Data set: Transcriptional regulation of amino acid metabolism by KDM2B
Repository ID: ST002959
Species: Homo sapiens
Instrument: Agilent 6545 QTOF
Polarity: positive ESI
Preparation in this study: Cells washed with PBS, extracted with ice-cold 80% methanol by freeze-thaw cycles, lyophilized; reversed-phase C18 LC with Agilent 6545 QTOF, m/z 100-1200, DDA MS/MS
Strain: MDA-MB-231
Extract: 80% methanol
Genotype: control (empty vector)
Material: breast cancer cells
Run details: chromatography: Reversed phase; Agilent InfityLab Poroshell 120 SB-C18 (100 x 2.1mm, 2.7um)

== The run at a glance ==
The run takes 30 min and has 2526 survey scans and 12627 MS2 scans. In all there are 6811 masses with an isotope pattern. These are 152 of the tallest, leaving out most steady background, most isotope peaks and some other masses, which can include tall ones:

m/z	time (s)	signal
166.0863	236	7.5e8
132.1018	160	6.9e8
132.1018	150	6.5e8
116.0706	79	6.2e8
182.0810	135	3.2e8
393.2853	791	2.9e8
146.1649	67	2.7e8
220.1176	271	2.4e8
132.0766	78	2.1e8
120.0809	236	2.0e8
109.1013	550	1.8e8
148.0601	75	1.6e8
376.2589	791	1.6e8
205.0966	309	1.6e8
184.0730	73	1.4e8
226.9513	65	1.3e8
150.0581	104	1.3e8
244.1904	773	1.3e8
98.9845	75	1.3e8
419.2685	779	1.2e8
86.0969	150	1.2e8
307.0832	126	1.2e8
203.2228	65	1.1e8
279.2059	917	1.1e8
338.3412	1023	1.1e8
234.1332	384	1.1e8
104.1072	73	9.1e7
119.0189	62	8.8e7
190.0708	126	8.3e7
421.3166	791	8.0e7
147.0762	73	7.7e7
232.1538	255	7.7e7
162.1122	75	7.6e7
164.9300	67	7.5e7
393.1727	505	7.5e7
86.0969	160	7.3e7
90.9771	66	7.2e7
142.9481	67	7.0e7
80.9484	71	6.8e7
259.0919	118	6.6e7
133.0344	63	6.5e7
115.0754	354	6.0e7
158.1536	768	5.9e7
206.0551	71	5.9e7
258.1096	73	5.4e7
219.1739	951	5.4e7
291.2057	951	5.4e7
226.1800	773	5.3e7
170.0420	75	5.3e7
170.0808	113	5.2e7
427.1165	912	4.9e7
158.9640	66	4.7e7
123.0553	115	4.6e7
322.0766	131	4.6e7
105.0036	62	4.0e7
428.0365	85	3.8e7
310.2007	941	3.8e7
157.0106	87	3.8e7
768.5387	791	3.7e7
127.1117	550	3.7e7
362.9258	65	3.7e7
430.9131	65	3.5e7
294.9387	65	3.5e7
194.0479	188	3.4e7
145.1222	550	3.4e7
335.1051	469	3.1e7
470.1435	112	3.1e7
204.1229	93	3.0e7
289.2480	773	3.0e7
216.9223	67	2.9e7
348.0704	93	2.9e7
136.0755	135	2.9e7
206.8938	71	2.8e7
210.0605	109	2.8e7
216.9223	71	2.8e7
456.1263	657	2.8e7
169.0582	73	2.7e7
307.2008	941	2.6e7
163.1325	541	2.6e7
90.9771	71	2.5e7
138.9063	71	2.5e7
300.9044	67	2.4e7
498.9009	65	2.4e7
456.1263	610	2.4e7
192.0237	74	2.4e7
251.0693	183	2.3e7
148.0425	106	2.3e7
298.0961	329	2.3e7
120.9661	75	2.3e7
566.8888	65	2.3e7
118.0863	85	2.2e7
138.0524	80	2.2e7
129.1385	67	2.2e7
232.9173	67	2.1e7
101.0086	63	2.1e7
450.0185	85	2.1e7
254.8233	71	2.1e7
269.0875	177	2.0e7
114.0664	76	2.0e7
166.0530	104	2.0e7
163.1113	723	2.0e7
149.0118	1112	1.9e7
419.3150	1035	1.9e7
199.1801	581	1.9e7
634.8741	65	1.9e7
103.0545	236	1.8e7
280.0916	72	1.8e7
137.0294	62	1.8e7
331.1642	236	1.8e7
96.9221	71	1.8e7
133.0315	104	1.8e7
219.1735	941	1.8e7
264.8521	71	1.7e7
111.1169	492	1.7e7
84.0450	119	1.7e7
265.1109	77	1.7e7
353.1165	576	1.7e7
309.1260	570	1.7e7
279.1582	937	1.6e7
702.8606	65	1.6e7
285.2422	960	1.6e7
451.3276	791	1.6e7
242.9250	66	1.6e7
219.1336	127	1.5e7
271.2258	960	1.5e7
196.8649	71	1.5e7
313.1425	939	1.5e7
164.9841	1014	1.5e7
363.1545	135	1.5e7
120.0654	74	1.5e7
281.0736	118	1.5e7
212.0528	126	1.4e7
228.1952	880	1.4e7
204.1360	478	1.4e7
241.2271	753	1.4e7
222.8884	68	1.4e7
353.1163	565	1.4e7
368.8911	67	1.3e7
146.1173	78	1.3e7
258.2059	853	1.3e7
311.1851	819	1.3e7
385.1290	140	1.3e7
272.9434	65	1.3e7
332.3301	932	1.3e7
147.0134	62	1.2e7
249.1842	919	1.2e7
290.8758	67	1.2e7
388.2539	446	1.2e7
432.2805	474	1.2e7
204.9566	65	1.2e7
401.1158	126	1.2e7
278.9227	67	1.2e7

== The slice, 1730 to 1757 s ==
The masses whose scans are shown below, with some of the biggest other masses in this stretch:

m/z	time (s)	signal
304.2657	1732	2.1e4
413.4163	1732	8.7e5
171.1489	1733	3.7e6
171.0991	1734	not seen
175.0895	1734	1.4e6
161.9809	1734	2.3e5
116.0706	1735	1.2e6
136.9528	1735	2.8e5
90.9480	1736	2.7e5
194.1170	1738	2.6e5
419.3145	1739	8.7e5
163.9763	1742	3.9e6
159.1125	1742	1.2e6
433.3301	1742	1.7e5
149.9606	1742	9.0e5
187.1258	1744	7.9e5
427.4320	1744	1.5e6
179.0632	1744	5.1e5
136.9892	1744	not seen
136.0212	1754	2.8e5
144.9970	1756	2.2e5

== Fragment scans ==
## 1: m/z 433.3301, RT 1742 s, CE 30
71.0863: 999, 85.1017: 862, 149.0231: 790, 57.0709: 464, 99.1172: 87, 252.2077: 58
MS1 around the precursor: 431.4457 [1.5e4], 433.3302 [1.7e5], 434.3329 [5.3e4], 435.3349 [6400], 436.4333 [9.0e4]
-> Likely formula C27H44O4 ([M+H]+, ion C27H45O4+). Class: Benzene and substituted derivatives.
Candidates for C27H44O4 [M+H]+, with the chance of each:
CC(C)CCCCCCCOC(=O)c1ccccc1C(=O)OCCCCCCC(C)C, p=14%
2-O-decyl 1-O-nonyl benzene-1,2-dicarboxylate, CCCCCCCCCCOC(=O)c1ccccc1C(=O)OCCCCCCCCC, p=9%
other, p=77%
Assigned peaks:
57.0709 C4H9+
71.0863 C5H11+
85.1017 C6H13+
99.1172 C7H15+
149.0231 C8H5O3+

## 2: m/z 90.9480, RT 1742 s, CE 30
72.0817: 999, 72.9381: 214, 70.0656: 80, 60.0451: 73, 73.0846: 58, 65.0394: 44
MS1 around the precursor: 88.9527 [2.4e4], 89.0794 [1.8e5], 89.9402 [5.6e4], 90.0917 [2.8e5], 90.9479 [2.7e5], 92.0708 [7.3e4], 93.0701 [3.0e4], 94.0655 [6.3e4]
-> Losses from the precursor: H2O to 72.9381. Formula: undetermined. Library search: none.

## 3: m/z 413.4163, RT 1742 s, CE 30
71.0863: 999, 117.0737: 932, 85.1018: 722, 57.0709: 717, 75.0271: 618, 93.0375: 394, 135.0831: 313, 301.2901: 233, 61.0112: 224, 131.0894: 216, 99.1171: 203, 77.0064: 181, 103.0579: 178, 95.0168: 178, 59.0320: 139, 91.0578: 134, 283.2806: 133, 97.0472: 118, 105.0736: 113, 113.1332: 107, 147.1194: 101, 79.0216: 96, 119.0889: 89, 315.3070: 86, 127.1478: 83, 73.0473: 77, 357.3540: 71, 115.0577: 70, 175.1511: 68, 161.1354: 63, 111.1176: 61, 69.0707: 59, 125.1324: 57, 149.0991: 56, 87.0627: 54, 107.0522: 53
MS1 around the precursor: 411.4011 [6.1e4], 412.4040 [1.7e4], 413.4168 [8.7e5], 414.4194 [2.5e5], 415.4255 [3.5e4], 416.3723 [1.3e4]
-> Low-mass fragments fit 125.1324 C9H17+, 113.1332 C8H17+, 111.1176 C8H15+, 99.1171 C7H15+, 85.1018 C6H13+, 71.0863 C5H11+, 69.0707 C5H9+. Formula: undetermined. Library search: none.

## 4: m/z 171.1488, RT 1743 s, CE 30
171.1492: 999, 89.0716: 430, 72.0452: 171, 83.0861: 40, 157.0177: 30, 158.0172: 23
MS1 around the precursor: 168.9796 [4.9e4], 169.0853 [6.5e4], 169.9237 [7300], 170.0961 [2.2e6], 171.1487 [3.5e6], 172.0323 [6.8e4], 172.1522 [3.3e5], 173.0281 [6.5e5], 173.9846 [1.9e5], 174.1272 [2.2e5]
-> [M+H]+ of C9H18N2O; best candidate, uncertain: 3-Cyclohexyl-1,1-dimethylurea, CN(C)C(=O)NC1CCCCC1.
Candidates for C9H18N2O [M+H]+, with the chance of each:
3-Cyclohexyl-1,1-dimethylurea, CN(C)C(=O)NC1CCCCC1, p=65%
other, p=35%
Assigned peaks:
72.0452 C3H6NO+ (C6H13N lost)
83.0861 C6H11+ (C3H8N2O lost)
89.0716 C3H9N2O+ (C6H10 lost)
171.1492 C9H19N2O+ (precursor)

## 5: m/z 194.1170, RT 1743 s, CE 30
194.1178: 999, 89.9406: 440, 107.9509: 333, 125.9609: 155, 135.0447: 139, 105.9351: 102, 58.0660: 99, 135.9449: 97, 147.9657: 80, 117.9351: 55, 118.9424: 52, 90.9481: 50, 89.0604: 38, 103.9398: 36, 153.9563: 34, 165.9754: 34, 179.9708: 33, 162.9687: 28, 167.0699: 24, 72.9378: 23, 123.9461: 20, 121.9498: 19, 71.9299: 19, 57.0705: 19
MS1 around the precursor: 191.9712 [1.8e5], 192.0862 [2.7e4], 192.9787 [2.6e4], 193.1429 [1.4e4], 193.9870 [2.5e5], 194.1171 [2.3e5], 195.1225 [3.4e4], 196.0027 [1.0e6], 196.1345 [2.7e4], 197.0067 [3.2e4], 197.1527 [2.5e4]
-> Best ion formula, uncertain: C11H16NO2+. The spectrum may be mixed.

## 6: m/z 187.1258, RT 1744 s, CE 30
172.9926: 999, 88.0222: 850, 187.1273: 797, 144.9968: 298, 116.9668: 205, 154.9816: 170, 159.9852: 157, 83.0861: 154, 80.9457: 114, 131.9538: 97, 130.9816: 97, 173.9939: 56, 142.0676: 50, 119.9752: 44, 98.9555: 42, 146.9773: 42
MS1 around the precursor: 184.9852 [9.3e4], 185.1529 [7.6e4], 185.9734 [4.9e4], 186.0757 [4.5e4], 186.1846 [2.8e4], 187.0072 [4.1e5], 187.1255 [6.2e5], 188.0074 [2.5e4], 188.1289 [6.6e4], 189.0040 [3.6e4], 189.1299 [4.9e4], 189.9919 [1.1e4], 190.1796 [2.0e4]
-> Likely formula C9H18N2S ([M+H]+, ion C9H19N2S+). Some main peaks are unassigned, so the spectrum may be mixed.

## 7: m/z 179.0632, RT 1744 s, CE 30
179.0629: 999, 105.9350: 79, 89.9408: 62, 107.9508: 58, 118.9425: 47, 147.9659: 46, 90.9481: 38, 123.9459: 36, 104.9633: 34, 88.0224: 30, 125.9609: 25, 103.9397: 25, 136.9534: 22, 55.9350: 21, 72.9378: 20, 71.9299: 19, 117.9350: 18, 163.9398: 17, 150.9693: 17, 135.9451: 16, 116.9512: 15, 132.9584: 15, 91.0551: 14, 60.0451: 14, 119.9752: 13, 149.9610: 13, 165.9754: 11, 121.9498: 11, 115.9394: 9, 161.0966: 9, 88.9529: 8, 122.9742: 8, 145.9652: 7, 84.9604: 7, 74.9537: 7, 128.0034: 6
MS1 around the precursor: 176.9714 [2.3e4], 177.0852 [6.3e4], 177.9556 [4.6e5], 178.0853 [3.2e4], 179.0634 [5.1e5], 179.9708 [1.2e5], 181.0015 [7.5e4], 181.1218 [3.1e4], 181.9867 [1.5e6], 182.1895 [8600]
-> Likely inorganic or metal-containing ion.

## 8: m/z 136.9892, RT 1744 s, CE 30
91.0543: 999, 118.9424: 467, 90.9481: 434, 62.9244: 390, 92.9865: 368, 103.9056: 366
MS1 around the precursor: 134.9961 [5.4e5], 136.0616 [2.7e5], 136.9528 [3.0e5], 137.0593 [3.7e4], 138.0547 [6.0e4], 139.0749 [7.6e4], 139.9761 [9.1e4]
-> Likely inorganic or metal-containing ion.

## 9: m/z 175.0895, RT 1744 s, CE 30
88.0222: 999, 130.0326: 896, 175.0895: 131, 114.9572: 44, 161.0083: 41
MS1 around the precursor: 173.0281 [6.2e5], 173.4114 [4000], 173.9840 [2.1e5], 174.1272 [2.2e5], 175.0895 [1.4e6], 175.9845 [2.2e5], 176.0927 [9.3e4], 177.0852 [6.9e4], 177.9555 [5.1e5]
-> Likely formula C7H14N2OS ([M+H]+, ion C7H15N2OS+).
Candidates for C7H14N2OS [M+H]+, with the chance of each:
N,N-dimethylmorpholine-4-carbothioamide, CN(C)C(=S)N1CCOCC1, p=36%
other, p=64%
Assigned peaks:
88.0222 C3H6NS+ (C4H9NO lost)
130.0326 C5H8NOS+ (C2H7N lost)
175.0895 C7H15N2OS+ (precursor)

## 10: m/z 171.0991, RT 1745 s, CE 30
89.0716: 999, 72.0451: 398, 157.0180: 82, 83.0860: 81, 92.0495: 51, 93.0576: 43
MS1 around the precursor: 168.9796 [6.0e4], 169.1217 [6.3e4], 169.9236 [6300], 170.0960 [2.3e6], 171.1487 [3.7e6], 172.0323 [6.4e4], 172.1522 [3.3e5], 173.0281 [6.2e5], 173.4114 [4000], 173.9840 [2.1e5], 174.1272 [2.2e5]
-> Ion formula C12H12N+; adduct and structure open. The selected precursor is its M+1 isotope peak.

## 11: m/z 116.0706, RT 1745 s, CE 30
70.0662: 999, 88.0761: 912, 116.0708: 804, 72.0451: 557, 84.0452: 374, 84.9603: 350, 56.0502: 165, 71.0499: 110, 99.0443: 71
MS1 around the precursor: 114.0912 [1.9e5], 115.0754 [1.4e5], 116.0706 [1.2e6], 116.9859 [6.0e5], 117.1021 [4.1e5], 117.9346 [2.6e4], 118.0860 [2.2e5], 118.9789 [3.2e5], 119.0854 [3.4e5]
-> Likely formula C5H9NO2 ([M+H]+, ion C5H10NO2+).
Assigned peaks:
56.0502 C3H6N+ (C2H4O2 lost)
70.0662 C4H8N+ (CH2O2 lost)
71.0499 C4H7O+ (CH3NO lost)
72.0451 C3H6NO+ (C2H4O lost)
84.0452 C4H6NO+ (CH4O lost)
88.0761 C4H10NO+ (CO lost)
99.0443 C5H7O2+ (NH3 lost)
116.0708 C5H10NO2+ (precursor)

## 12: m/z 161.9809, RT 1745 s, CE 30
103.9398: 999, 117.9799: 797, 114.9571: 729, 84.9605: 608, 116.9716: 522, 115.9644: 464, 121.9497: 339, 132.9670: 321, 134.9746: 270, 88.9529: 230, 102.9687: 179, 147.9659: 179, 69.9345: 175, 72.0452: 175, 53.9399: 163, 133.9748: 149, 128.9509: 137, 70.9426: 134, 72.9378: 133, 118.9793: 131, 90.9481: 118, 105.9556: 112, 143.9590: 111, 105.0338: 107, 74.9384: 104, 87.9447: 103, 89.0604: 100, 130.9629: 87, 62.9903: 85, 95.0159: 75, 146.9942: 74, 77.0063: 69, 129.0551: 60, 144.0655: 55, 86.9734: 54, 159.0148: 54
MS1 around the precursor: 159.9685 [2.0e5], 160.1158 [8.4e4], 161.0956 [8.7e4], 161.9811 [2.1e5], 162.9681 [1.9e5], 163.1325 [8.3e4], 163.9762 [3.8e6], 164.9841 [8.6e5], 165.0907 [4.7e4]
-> Likely inorganic or metal-containing ion.

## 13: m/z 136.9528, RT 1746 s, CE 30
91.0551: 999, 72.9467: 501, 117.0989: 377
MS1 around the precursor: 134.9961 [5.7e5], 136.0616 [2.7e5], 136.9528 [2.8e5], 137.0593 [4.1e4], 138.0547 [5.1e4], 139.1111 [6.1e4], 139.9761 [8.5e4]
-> Probably not a sample metabolite as such: iron adduct ion, FeCH5O4+. This scan alone may not settle the call.

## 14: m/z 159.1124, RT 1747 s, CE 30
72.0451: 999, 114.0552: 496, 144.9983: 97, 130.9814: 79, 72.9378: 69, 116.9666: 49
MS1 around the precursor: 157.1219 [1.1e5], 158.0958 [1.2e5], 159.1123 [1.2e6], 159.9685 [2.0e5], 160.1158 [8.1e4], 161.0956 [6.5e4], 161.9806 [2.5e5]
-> [M+H]+ of C7H14N2O2; a weak lead is N,N-dimethylmorpholine-4-carboxamide, CN(C)C(=O)N1CCOCC1 or something close to it.
Candidates for C7H14N2O2 [M+H]+, with the chance of each:
N,N-dimethylmorpholine-4-carboxamide, CN(C)C(=O)N1CCOCC1, p=48%
other, p=52%
Assigned peaks:
72.0451 C3H6NO+ (C4H9NO lost)
114.0552 C5H8NO2+ (C2H7N lost)

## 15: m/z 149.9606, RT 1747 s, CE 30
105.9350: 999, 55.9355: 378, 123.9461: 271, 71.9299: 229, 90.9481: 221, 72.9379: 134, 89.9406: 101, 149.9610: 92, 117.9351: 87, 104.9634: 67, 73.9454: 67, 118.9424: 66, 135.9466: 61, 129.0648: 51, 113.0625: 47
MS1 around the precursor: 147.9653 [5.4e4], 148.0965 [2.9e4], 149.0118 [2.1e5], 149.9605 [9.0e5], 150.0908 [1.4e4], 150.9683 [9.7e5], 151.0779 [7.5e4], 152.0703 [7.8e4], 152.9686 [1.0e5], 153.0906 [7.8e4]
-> Likely inorganic or metal-containing ion.

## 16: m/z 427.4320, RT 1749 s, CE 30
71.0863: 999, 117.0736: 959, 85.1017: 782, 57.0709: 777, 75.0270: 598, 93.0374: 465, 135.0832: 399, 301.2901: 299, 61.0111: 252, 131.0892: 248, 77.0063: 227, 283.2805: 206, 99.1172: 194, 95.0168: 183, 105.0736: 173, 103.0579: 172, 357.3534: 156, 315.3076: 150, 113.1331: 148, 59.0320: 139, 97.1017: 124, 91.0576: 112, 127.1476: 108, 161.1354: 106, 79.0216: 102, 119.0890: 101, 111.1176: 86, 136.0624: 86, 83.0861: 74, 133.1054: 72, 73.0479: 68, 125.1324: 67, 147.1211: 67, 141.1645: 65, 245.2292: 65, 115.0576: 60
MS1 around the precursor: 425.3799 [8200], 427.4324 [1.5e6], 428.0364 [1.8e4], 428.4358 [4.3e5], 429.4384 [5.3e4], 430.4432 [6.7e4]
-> Low-mass fragments fit 141.1645 C10H21+, 136.0624 C5H6N5+, 125.1324 C9H17+, 113.1331 C8H17+, 111.1176 C8H15+, 99.1172 C7H15+, 97.1017 C7H13+, 85.1017 C6H13+, 83.0861 C6H11+, 71.0863 C5H11+. Formula: undetermined. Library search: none.

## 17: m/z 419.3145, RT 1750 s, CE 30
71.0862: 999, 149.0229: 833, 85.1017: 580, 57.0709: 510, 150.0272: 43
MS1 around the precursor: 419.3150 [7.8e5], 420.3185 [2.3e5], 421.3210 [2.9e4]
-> Low-mass fragments fit 85.1017 C6H13+, 71.0862 C5H11+. Formula: undetermined. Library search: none.

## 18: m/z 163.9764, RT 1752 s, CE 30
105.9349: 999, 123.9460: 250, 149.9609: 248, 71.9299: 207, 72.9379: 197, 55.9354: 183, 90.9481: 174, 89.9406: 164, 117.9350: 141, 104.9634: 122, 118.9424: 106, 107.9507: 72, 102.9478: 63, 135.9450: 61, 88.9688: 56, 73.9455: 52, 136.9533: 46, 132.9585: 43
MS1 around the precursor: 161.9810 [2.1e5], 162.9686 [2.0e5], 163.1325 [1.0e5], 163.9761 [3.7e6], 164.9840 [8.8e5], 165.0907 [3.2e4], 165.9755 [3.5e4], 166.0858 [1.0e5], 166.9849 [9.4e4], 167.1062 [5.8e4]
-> Likely inorganic or metal-containing ion.

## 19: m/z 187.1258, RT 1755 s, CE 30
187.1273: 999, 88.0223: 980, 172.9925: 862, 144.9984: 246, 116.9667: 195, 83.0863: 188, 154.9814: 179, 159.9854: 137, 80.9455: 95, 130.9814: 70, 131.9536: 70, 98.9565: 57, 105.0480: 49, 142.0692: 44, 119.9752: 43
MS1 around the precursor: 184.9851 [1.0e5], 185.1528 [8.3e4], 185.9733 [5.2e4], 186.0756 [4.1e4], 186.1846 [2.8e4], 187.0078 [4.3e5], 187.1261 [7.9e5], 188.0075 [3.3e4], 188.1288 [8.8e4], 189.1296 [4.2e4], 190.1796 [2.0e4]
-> Likely formula C9H18N2S ([M+H]+, ion C9H19N2S+).

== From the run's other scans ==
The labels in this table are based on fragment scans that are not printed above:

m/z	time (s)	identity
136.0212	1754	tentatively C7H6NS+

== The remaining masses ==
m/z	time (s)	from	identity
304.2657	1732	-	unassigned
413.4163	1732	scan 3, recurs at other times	unassigned (perhaps background, or a peak's tail)
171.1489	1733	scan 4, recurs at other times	tentatively 3-Cyclohexyl-1,1-dimethylurea, C9H18N2O [M+H]+ (perhaps background, or a peak's tail)
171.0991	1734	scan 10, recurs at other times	perhaps an isotope peak of C12H12N+ (not in the survey scan, so doubtful) (perhaps background, or a peak's tail)
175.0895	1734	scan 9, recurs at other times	probably C7H14N2OS [M+H]+ (perhaps background, or a peak's tail)
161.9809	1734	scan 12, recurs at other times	probably an inorganic or metal-containing ion (perhaps background, or a peak's tail)
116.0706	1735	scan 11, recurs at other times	probably C5H9NO2 [M+H]+ (perhaps background, or a peak's tail)
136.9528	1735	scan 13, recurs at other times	probably an iron adduct ion (perhaps background, or a peak's tail)
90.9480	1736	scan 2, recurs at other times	unassigned (perhaps background, or a peak's tail)
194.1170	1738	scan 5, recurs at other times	tentatively C11H16NO2+ (the spectrum may be mixed) (perhaps background, or a peak's tail)
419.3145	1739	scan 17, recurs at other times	unassigned (perhaps background, or a peak's tail)
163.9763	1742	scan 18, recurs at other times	probably an inorganic or metal-containing ion (perhaps background, or a peak's tail)
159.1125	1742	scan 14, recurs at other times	tentatively N,N-dimethylmorpholine-4-carboxamide or an isomer, C7H14N2O2 [M+H]+ (perhaps background, or a peak's tail)
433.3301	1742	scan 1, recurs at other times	probably C27H44O4 [M+H]+ (perhaps background, or a peak's tail)
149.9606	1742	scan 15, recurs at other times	probably an inorganic or metal-containing ion (perhaps background, or a peak's tail)
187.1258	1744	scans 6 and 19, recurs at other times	probably C9H18N2S [M+H]+ (the spectrum may be mixed) (perhaps background, or a peak's tail)
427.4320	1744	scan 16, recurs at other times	unassigned (perhaps background, or a peak's tail)
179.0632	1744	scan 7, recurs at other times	probably an inorganic or metal-containing ion (perhaps background, or a peak's tail)
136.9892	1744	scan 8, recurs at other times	probably an inorganic or metal-containing ion (not in the survey scan, so doubtful) (perhaps background, or a peak's tail)
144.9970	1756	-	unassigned